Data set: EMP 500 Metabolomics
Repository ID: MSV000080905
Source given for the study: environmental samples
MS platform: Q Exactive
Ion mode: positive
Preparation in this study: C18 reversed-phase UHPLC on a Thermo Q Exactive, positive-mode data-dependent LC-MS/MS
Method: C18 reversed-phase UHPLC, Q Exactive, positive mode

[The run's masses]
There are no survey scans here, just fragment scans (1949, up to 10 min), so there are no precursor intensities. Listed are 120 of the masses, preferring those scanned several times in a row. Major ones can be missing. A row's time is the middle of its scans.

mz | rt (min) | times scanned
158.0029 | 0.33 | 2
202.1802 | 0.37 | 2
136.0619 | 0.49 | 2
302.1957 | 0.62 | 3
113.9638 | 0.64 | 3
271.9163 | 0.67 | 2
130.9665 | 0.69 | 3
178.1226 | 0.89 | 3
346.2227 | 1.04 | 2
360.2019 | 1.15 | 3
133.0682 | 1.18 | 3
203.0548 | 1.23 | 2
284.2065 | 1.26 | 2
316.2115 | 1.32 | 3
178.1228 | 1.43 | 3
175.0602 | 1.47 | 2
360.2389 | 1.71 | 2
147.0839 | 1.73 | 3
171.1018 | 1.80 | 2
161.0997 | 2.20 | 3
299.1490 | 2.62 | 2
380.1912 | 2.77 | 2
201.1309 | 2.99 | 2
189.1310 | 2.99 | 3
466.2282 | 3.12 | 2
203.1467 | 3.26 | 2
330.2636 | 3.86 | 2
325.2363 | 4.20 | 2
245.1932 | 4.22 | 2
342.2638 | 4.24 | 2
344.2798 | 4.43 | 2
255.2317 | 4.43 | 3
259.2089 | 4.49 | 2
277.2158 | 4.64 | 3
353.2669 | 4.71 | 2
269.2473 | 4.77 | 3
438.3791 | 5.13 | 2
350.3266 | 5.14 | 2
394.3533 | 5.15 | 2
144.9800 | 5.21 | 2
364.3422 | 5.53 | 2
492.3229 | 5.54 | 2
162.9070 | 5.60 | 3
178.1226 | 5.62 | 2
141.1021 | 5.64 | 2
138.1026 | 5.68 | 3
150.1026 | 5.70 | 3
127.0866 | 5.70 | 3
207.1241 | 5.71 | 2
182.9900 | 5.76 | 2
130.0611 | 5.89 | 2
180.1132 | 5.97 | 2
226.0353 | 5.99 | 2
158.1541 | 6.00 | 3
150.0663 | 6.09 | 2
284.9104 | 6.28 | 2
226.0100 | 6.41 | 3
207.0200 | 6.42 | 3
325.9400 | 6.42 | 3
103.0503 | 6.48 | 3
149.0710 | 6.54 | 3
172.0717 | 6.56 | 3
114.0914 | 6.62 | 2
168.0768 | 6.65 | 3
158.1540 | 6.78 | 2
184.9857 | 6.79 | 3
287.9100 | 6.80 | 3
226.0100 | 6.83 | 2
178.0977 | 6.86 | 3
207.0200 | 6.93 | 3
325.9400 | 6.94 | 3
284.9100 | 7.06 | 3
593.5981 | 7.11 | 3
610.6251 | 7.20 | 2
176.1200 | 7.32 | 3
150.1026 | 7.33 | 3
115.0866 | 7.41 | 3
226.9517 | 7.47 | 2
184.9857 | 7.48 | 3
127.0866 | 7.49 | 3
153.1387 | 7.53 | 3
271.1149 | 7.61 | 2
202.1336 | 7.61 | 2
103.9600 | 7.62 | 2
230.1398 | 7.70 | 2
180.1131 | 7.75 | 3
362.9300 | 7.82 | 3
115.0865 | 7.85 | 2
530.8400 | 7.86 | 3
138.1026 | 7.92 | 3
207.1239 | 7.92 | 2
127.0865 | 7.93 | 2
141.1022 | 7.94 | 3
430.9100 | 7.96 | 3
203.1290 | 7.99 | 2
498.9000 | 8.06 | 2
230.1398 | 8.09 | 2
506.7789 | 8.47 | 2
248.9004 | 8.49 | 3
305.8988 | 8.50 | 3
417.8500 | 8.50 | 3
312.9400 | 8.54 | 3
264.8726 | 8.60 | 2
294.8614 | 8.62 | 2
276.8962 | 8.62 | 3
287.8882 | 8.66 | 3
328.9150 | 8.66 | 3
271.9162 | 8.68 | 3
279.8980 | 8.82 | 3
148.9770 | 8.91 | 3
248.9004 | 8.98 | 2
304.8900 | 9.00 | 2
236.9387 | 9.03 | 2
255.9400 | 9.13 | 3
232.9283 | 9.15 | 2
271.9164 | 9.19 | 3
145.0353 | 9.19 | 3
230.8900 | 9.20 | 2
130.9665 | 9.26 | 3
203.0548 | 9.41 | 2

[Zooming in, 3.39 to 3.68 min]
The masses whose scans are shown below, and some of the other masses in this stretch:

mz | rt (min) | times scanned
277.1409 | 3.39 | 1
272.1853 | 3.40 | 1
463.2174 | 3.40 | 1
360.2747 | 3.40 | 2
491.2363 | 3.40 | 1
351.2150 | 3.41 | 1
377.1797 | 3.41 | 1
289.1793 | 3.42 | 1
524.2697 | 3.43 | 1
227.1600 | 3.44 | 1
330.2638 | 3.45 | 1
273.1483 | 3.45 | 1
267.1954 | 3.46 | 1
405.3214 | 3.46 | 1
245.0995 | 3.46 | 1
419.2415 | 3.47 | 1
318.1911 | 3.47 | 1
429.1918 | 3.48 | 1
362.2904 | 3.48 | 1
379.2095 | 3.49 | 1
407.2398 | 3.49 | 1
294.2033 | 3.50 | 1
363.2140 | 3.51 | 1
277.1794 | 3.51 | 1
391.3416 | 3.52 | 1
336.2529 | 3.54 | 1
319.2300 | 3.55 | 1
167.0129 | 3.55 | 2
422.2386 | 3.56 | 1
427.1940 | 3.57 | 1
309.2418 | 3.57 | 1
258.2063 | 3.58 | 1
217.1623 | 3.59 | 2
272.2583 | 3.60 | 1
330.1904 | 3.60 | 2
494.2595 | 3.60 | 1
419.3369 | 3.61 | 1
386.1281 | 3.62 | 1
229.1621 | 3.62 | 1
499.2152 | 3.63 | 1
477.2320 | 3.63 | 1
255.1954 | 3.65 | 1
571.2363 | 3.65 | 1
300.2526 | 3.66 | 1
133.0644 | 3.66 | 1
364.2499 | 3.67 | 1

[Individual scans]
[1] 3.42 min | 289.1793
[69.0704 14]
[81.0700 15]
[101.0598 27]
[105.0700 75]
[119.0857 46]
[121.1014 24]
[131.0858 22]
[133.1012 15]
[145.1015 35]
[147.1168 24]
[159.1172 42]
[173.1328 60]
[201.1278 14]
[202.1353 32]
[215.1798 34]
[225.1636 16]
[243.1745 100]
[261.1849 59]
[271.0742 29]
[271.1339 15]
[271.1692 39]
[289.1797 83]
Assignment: The ion is C18H25O3+.
Peak formulas, by exact mass:
- m/z 289.1797 C18H25O3+ (precursor)
- m/z 271.1692 C18H23O2+ (loss of H2O)
- m/z 261.1849 C17H25O2+ (loss of CO)
- m/z 243.1745 C17H23O+ (loss of CH2O2)
- m/z 225.1636 C17H21+ (loss of CH2O2 + H2O)
- m/z 215.1798 C16H23+ (loss of C2H2O3)
- m/z 202.1353 C14H18O+•
- m/z 201.1278 C14H17O+ (loss of C4H8O2)
- m/z 173.1328 C13H17+
- m/z 159.1172 C12H15+
- m/z 147.1168 C11H15+
- m/z 145.1015 C11H13+
- m/z 133.1012 C10H13+
- m/z 131.0858 C10H11+
- m/z 121.1014 C9H13+
- m/z 119.0857 C9H11+
- m/z 105.0700 C8H9+
- m/z 101.0598 C5H9O2+
- m/z 81.0700 C6H9+
- m/z 69.0704 C5H9+

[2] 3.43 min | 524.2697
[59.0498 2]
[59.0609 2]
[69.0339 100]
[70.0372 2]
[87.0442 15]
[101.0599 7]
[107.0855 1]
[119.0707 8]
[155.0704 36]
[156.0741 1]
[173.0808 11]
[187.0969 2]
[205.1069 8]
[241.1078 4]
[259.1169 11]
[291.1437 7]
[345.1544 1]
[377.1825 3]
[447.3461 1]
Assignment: C23H42NO12+; most likely C23H38O12 as [M+NH4]+. No structure assigned. Likely class: Carboxylic acids and derivatives.
Peak formulas, by exact mass:
- m/z 291.1437 C13H23O7+
- m/z 259.1169 C12H19O6+
- m/z 241.1078 C12H17O5+
- m/z 205.1069 C9H17O5+
- m/z 173.0808 C8H13O4+
- m/z 155.0704 C8H11O3+
- m/z 119.0707 C5H11O3+
- m/z 101.0599 C5H9O2+
- m/z 87.0442 C4H7O2+
- m/z 69.0339 C4H5O+

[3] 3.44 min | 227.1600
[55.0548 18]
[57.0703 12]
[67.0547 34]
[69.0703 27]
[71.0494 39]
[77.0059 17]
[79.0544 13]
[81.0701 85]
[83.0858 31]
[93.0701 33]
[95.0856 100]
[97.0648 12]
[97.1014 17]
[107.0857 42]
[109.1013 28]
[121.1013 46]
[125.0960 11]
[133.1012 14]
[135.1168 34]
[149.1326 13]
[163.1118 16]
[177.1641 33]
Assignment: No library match. No confident formula. Low-mass fragments fit 69.0703 C5H9+, 67.0547 C5H7+, 57.0703 C4H9+, 55.0548 C4H7+.

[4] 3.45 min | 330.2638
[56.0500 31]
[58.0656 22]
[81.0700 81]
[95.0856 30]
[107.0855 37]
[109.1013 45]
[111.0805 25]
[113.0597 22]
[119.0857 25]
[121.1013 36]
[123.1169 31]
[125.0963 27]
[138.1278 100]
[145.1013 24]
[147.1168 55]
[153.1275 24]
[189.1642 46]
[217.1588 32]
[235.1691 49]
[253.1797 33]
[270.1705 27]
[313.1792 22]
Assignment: Tentative composition C18H36NO4+.
Peak formulas, by exact mass:
- m/z 253.1797 C15H25O3+
- m/z 235.1691 C15H23O2+
- m/z 217.1588 C15H21O+
- m/z 153.1275 C10H17O+
- m/z 147.1168 C11H15+
- m/z 145.1013 C11H13+
- m/z 138.1278 C9H16N+
- m/z 125.0963 C8H13O+
- m/z 123.1169 C9H15+
- m/z 121.1013 C9H13+
- m/z 119.0857 C9H11+
- m/z 113.0597 C6H9O2+
- m/z 111.0805 C7H11O+
- m/z 109.1013 C8H13+
- m/z 107.0855 C8H11+
- m/z 95.0856 C7H11+
- m/z 81.0700 C6H9+
- m/z 58.0656 C3H8N+
- m/z 56.0500 C3H6N+

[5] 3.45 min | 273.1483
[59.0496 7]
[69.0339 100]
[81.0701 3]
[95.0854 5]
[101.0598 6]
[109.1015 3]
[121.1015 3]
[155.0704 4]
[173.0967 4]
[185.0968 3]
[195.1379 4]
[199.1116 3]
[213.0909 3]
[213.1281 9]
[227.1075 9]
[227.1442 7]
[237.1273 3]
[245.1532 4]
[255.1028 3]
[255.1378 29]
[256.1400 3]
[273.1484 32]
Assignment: The ion is C17H21O3+.
Peak formulas, by exact mass:
- m/z 273.1484 C17H21O3+ (precursor)
- m/z 255.1378 C17H19O2+ (loss of H2O)
- m/z 227.1442 C16H19O+ (loss of CH2O2)
- m/z 227.1075 C15H15O2+ (loss of C2H6O)
- m/z 213.1281 C15H17O+ (loss of C2H4O2)
- m/z 173.0967 C12H13O+
- m/z 101.0598 C5H9O2+
- m/z 95.0854 C7H11+
- m/z 69.0339 C4H5O+
- m/z 59.0496 C3H7O+

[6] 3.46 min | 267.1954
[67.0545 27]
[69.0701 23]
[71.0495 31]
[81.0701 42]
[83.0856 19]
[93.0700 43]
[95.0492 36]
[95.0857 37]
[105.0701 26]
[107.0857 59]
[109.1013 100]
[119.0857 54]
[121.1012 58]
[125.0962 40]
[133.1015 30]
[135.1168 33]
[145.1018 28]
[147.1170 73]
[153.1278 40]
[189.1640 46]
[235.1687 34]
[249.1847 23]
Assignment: The ion is C16H27O3+.
Peak formulas, by exact mass:
- m/z 249.1847 C16H25O2+ (loss of H2O)
- m/z 235.1687 C15H23O2+ (loss of CH4O)
- m/z 189.1640 C14H21+ (loss of C2H6O3)
- m/z 153.1278 C10H17O+
- m/z 147.1170 C11H15+
- m/z 145.1018 C11H13+
- m/z 135.1168 C10H15+
- m/z 133.1015 C10H13+
- m/z 125.0962 C8H13O+
- m/z 121.1012 C9H13+
- m/z 119.0857 C9H11+
- m/z 109.1013 C8H13+
- m/z 107.0857 C8H11+
- m/z 105.0701 C8H9+
- m/z 95.0857 C7H11+
- m/z 95.0492 C6H7O+
- m/z 93.0700 C7H9+
- m/z 83.0856 C6H11+
- m/z 81.0701 C6H9+
- m/z 71.0495 C4H7O+
- m/z 69.0701 C5H9+
- m/z 67.0545 C5H7+

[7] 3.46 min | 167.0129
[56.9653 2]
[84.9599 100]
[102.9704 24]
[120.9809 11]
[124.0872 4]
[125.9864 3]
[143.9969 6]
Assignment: Likely inorganic or metal-containing ion.

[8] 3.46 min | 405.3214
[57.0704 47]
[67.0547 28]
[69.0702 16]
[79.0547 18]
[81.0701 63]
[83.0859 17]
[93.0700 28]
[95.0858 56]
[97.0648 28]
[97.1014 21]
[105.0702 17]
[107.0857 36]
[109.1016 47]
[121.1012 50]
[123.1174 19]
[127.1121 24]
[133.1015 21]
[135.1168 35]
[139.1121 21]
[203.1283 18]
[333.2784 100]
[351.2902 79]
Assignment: C22H45O6+; most likely C22H44O6 as [M+H]+. No structure assigned. Likely class: Fatty Acyls.
Structure candidates for C22H44O6 [M+H]+, most likely first:
- CCCCCCCC(O)C(O)CCC(O)C(O)CCCCCCCCC(=O)O (in silico) 0.07
- 3,5,10,14,15-pentahydroxy-12,16-dimethylicosan-2-one, CCCCC(C)C(O)C(O)CC(C)CC(O)CCCCC(O)CC(O)C(C)=O 0.07
- 9,10,12,13-tetrahydroxydocosanoic acid, CCCCCCCCCC(O)C(O)CC(O)C(O)CCCCCCCC(=O)O 0.07
- none of these 0.79
Peak formulas, by exact mass:
- m/z 351.2902 C22H39O3+ (loss of 3 H2O)
- m/z 333.2784 C22H37O2+
- m/z 203.1283 C10H19O4+
- m/z 139.1121 C9H15O+
- m/z 135.1168 C10H15+
- m/z 133.1015 C10H13+
- m/z 127.1121 C8H15O+
- m/z 123.1174 C9H15+
- m/z 121.1012 C9H13+
- m/z 109.1016 C8H13+
- m/z 107.0857 C8H11+
- m/z 105.0702 C8H9+
- m/z 97.1014 C7H13+
- m/z 97.0648 C6H9O+
- m/z 95.0858 C7H11+
- m/z 93.0700 C7H9+
- m/z 83.0859 C6H11+
- m/z 81.0701 C6H9+
- m/z 79.0547 C6H7+
- m/z 69.0702 C5H9+
- m/z 67.0547 C5H7+
- m/z 57.0704 C4H9+

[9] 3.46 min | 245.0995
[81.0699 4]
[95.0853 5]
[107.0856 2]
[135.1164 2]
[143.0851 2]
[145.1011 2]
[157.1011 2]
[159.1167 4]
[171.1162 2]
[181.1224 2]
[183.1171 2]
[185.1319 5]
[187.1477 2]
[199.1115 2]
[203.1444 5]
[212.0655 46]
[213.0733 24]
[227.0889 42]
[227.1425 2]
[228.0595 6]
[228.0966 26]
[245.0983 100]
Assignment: [M+Na]+ of C9H18O6; best candidate, uncertain: 2-[2-[2-(2-hydroxyethoxy)ethoxy]ethoxy]ethyl formate, O=COCCOCCOCCOCCO. This ion alone may not settle the call.
Peak formulas, by exact mass:
- m/z 245.0983 C9H18NaO6+ (precursor)
- m/z 227.0889 C9H16NaO5+ (loss of H2O)
- m/z 213.0733 C8H14NaO5+ (loss of CH4O)
- m/z 107.0856 C8H11+
- m/z 95.0853 C7H11+
- m/z 81.0699 C6H9+

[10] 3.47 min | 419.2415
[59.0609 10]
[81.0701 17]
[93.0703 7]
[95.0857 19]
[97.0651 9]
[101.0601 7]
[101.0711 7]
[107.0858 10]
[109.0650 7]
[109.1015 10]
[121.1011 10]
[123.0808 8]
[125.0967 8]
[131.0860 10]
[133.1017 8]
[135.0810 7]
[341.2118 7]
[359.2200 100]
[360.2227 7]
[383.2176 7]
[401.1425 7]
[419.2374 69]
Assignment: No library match. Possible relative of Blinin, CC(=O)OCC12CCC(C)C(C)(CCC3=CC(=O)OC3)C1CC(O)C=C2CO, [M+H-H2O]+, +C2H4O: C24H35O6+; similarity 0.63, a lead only. Tentative formulas, best first: C24H35O6+ 0.87. If C24H35O6+: assigned product ions: 359.2200 C22H31O4+, 341.2118 C22H29O3+, 135.0810 C9H11O+, 133.1017 C10H13+, 131.0860 C10H11+, 125.0967 C8H13O+, 123.0808 C8H11O+, 121.1011 C9H13+, 109.1015 C8H13+, 109.0650 C7H9O+, 107.0858 C8H11+, 101.0601 C5H9O2+, 97.0651 C6H9O+, 95.0857 C7H11+, 93.0703 C7H9+, 81.0701 C6H9+. Losses from the precursor: C2H4O2 to 359.2200.

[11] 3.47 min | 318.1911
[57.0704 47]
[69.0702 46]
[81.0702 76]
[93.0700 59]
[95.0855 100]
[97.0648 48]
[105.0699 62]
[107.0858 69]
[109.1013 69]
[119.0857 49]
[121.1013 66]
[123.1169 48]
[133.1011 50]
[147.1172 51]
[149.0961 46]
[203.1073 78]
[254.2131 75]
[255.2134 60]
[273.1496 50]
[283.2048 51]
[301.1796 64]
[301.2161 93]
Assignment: C15H28NO6+; most likely C15H24O6 as [M+NH4]+. No structure assigned. This scan alone may not settle the call.
Peak formulas, by exact mass:
- m/z 203.1073 C13H15O2+
- m/z 149.0961 C10H13O+
- m/z 147.1172 C11H15+
- m/z 133.1011 C10H13+
- m/z 123.1169 C9H15+
- m/z 121.1013 C9H13+
- m/z 119.0857 C9H11+
- m/z 109.1013 C8H13+
- m/z 107.0858 C8H11+
- m/z 105.0699 C8H9+
- m/z 97.0648 C6H9O+
- m/z 95.0855 C7H11+
- m/z 93.0700 C7H9+
- m/z 81.0702 C6H9+
- m/z 69.0702 C5H9+
- m/z 57.0704 C4H9+

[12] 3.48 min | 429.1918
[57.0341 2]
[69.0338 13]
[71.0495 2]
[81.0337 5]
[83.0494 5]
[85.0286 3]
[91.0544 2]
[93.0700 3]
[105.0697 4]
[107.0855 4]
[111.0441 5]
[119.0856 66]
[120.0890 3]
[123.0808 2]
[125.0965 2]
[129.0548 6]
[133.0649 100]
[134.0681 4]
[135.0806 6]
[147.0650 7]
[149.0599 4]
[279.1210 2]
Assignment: The ion is C24H29O7+.
Peak formulas, by exact mass:
- m/z 149.0599 C9H9O2+
- m/z 147.0650 C6H11O4+
- m/z 135.0806 C9H11O+
- m/z 133.0649 C9H9O+
- m/z 129.0548 C6H9O3+
- m/z 119.0856 C9H11+
- m/z 111.0441 C6H7O2+
- m/z 107.0855 C8H11+
- m/z 83.0494 C5H7O+
- m/z 81.0337 C5H5O+
- m/z 69.0338 C4H5O+

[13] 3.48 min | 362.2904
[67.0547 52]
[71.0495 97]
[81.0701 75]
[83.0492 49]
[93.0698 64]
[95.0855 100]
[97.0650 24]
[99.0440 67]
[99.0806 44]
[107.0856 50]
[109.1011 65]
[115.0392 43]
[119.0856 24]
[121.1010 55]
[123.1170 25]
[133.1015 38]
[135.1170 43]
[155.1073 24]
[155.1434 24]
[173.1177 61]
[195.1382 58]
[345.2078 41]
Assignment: C19H40NO5+; most likely C19H36O5 as [M+NH4]+. No structure assigned. Likely class: Fatty Acyls.
Peak formulas, by exact mass:
- m/z 195.1382 C12H19O2+
- m/z 173.1177 C9H17O3+
- m/z 155.1434 C10H19O+
- m/z 155.1073 C9H15O2+
- m/z 135.1170 C10H15+
- m/z 133.1015 C10H13+
- m/z 123.1170 C9H15+
- m/z 121.1010 C9H13+
- m/z 119.0856 C9H11+
- m/z 115.0392 C5H7O3+
- m/z 109.1011 C8H13+
- m/z 107.0856 C8H11+
- m/z 99.0806 C6H11O+
- m/z 99.0440 C5H7O2+
- m/z 97.0650 C6H9O+
- m/z 95.0855 C7H11+
- m/z 93.0698 C7H9+
- m/z 83.0492 C5H7O+
- m/z 81.0701 C6H9+
- m/z 71.0495 C4H7O+
- m/z 67.0547 C5H7+

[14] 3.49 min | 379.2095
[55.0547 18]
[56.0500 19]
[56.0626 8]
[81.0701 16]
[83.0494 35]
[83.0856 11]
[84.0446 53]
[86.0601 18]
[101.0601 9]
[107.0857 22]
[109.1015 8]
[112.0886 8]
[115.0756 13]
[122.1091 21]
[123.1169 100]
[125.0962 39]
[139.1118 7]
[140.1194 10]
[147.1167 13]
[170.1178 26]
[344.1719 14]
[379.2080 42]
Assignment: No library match. No confident formula. Losses from the precursor: H2O + NH3 to 344.1719. Low-mass fragments fit 147.1167 C11H15+, 123.1169 C9H15+, 115.0756 C6H11O2+, 109.1015 C8H13+, 107.0857 C8H11+, 101.0601 C5H9O2+, 86.0601 C4H8NO+, 84.0446 C4H6NO+, 83.0856 C6H11+, 83.0494 C5H7O+, 81.0701 C6H9+, 56.0500 C3H6N+, 55.0547 C4H7+. Often a marker: 84.0446 (glutamate or glutamine fragment); isomers are possible.

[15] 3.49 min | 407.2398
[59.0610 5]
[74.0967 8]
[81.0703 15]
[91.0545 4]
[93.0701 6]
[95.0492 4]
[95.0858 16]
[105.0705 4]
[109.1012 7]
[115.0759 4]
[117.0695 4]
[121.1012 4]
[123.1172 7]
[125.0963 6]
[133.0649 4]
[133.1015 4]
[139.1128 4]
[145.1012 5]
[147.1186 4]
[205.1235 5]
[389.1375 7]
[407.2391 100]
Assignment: Tentative composition C21H36NaO6+.
Peak formulas, by exact mass:
- m/z 407.2391 C21H36NaO6+ (precursor)
- m/z 205.1235 C13H17O2+
- m/z 145.1012 C11H13+
- m/z 139.1128 C9H15O+
- m/z 133.1015 C10H13+
- m/z 133.0649 C9H9O+
- m/z 125.0963 C8H13O+
- m/z 123.1172 C9H15+
- m/z 121.1012 C9H13+
- m/z 117.0695 C9H9+
- m/z 115.0759 C6H11O2+
- m/z 109.1012 C8H13+
- m/z 105.0705 C8H9+
- m/z 95.0858 C7H11+
- m/z 95.0492 C6H7O+
- m/z 93.0701 C7H9+
- m/z 91.0545 C7H7+
- m/z 81.0703 C6H9+

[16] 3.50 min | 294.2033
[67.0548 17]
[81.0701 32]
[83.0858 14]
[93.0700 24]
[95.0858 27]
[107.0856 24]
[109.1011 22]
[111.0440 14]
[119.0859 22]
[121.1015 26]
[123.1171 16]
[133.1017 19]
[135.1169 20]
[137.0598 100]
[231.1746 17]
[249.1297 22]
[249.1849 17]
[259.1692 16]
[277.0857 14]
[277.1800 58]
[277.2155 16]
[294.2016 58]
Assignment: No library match. No confident formula. Low-mass fragments fit 123.1171 C9H15+, 109.1011 C8H13+, 95.0858 C7H11+, 93.0700 C7H9+, 83.0858 C6H11+, 81.0701 C6H9+, 67.0548 C5H7+.

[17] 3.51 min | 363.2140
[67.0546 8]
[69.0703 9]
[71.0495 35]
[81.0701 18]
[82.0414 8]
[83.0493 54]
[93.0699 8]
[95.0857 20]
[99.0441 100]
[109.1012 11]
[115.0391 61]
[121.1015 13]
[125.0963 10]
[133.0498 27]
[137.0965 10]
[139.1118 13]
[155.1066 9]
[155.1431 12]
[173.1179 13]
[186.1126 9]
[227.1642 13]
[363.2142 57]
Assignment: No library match. No confident formula. Low-mass fragments fit 173.1179 C9H17O3+, 137.0965 C9H13O+, 121.1015 C9H13+, 115.0391 C5H7O3+, 109.1012 C8H13+, 95.0857 C7H11+, 93.0699 C7H9+, 83.0493 C5H7O+, 81.0701 C6H9+, 71.0495 C4H7O+, 69.0703 C5H9+, 67.0546 C5H7+.

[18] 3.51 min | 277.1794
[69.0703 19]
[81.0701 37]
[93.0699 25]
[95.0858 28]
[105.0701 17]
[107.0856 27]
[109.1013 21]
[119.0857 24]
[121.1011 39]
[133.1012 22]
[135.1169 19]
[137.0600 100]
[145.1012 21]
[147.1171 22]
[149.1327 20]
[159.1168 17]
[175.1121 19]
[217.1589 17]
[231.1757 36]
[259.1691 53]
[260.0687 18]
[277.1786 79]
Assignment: The ion is C17H25O3+.
Peak formulas, by exact mass:
- m/z 277.1786 C17H25O3+ (precursor)
- m/z 259.1691 C17H23O2+ (loss of H2O)
- m/z 231.1757 C16H23O+ (loss of CH2O2)
- m/z 217.1589 C15H21O+ (loss of C2H4O2)
- m/z 175.1121 C12H15O+
- m/z 159.1168 C12H15+
- m/z 149.1327 C11H17+
- m/z 147.1171 C11H15+
- m/z 145.1012 C11H13+
- m/z 137.0600 C8H9O2+
- m/z 135.1169 C10H15+
- m/z 133.1012 C10H13+
- m/z 121.1011 C9H13+
- m/z 119.0857 C9H11+
- m/z 109.1013 C8H13+
- m/z 107.0856 C8H11+
- m/z 105.0701 C8H9+
- m/z 95.0858 C7H11+
- m/z 93.0699 C7H9+
- m/z 81.0701 C6H9+
- m/z 69.0703 C5H9+

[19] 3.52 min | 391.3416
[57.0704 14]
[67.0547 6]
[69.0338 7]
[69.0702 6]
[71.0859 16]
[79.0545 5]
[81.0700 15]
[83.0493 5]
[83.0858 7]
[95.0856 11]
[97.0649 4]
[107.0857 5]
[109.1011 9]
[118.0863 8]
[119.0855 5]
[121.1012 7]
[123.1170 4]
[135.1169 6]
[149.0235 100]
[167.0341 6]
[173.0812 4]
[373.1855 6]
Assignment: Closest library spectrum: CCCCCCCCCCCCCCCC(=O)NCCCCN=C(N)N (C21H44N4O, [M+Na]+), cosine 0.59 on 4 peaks; too weak to name it. No confident formula. Low-mass fragments fit 135.1169 C10H15+, 121.1012 C9H13+, 118.0863 C5H12NO2+, 109.1011 C8H13+, 107.0857 C8H11+, 95.0856 C7H11+, 83.0858 C6H11+, 81.0700 C6H9+, 71.0859 C5H11+, 69.0702 C5H9+, 69.0338 C4H5O+, 67.0547 C5H7+, 57.0704 C4H9+.

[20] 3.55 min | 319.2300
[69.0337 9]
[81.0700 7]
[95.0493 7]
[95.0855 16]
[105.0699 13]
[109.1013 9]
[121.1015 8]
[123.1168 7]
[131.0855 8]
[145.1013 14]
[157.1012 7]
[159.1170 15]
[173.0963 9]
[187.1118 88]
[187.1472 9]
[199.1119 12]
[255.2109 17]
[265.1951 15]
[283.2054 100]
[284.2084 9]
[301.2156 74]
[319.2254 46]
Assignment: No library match. No confident formula. Low-mass fragments fit 109.1013 C8H13+, 105.0699 C8H9+, 95.0855 C7H11+, 81.0700 C6H9+, 69.0337 C4H5O+.

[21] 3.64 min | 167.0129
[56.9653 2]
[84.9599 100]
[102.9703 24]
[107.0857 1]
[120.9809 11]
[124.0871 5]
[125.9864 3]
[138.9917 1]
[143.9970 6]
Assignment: Likely inorganic or metal-containing ion.

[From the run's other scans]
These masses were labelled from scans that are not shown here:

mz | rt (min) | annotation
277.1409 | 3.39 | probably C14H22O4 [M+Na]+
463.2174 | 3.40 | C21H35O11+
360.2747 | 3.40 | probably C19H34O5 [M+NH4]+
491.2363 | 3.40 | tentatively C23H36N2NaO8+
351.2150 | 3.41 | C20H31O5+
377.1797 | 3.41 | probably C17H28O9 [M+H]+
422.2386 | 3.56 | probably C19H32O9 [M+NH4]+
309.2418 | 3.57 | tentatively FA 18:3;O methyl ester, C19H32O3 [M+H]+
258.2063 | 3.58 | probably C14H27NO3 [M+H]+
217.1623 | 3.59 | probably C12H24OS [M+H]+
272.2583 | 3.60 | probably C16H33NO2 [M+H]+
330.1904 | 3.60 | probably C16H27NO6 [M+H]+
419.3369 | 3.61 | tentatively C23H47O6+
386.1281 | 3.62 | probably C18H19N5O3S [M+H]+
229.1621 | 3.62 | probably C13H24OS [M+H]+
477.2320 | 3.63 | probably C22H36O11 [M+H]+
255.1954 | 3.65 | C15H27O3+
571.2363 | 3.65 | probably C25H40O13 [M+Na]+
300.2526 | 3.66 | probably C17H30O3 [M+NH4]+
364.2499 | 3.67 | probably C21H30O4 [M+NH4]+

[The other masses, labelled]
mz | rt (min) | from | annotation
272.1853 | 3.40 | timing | probably [M+NH4]+ of the molecule that gives 277.1409 (C14H22O4)
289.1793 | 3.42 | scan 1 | C18H25O3+
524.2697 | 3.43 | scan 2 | probably C23H38O12 [M+NH4]+
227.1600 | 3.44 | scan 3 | unknown
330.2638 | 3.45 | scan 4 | tentatively C18H36NO4+
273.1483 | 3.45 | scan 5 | C17H21O3+
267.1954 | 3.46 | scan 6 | C16H27O3+
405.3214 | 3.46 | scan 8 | probably C22H44O6 [M+H]+
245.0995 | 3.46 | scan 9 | tentatively 2-[2-[2-(2-hydroxyethoxy)ethoxy]ethoxy]ethyl formate, C9H18O6 [M+Na]+, usually a lab contaminant
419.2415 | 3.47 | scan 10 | unknown
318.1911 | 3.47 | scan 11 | probably C15H24O6 [M+NH4]+
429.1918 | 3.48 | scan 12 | C24H29O7+
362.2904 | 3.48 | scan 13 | probably C19H36O5 [M+NH4]+
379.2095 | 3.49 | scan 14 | unknown
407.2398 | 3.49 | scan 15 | tentatively C21H36NaO6+
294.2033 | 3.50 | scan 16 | unknown
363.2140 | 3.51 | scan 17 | unknown
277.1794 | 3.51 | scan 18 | C17H25O3+
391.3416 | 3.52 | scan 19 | unknown
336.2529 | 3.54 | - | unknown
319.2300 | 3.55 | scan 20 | unknown
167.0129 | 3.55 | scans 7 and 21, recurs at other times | probably an inorganic or metal-containing ion (perhaps background, or a peak's tail)
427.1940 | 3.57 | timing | probably [M+Na]+ of the molecule that gives 422.2386 (C19H32O9)
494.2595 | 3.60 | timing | probably [M+NH4]+ of the molecule that gives 477.2320 (C22H36O11)
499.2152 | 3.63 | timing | probably [M+Na]+ of the molecule that gives 477.2320 (C22H36O11)
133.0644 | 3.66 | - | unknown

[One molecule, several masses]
- At 3.39 min, 2 masses probably come from one molecule, C14H22O4: 277.1409 [M+Na]+ and 272.1853 [M+NH4]+.
- At 3.56 min, 2 masses probably come from one molecule, C19H32O9: 422.2386 [M+NH4]+ and 427.1940 [M+Na]+.
- At 3.63 min, 3 masses probably come from one molecule, C22H36O11: 477.2320 [M+H]+, 499.2152 [M+Na]+ and 494.2595 [M+NH4]+.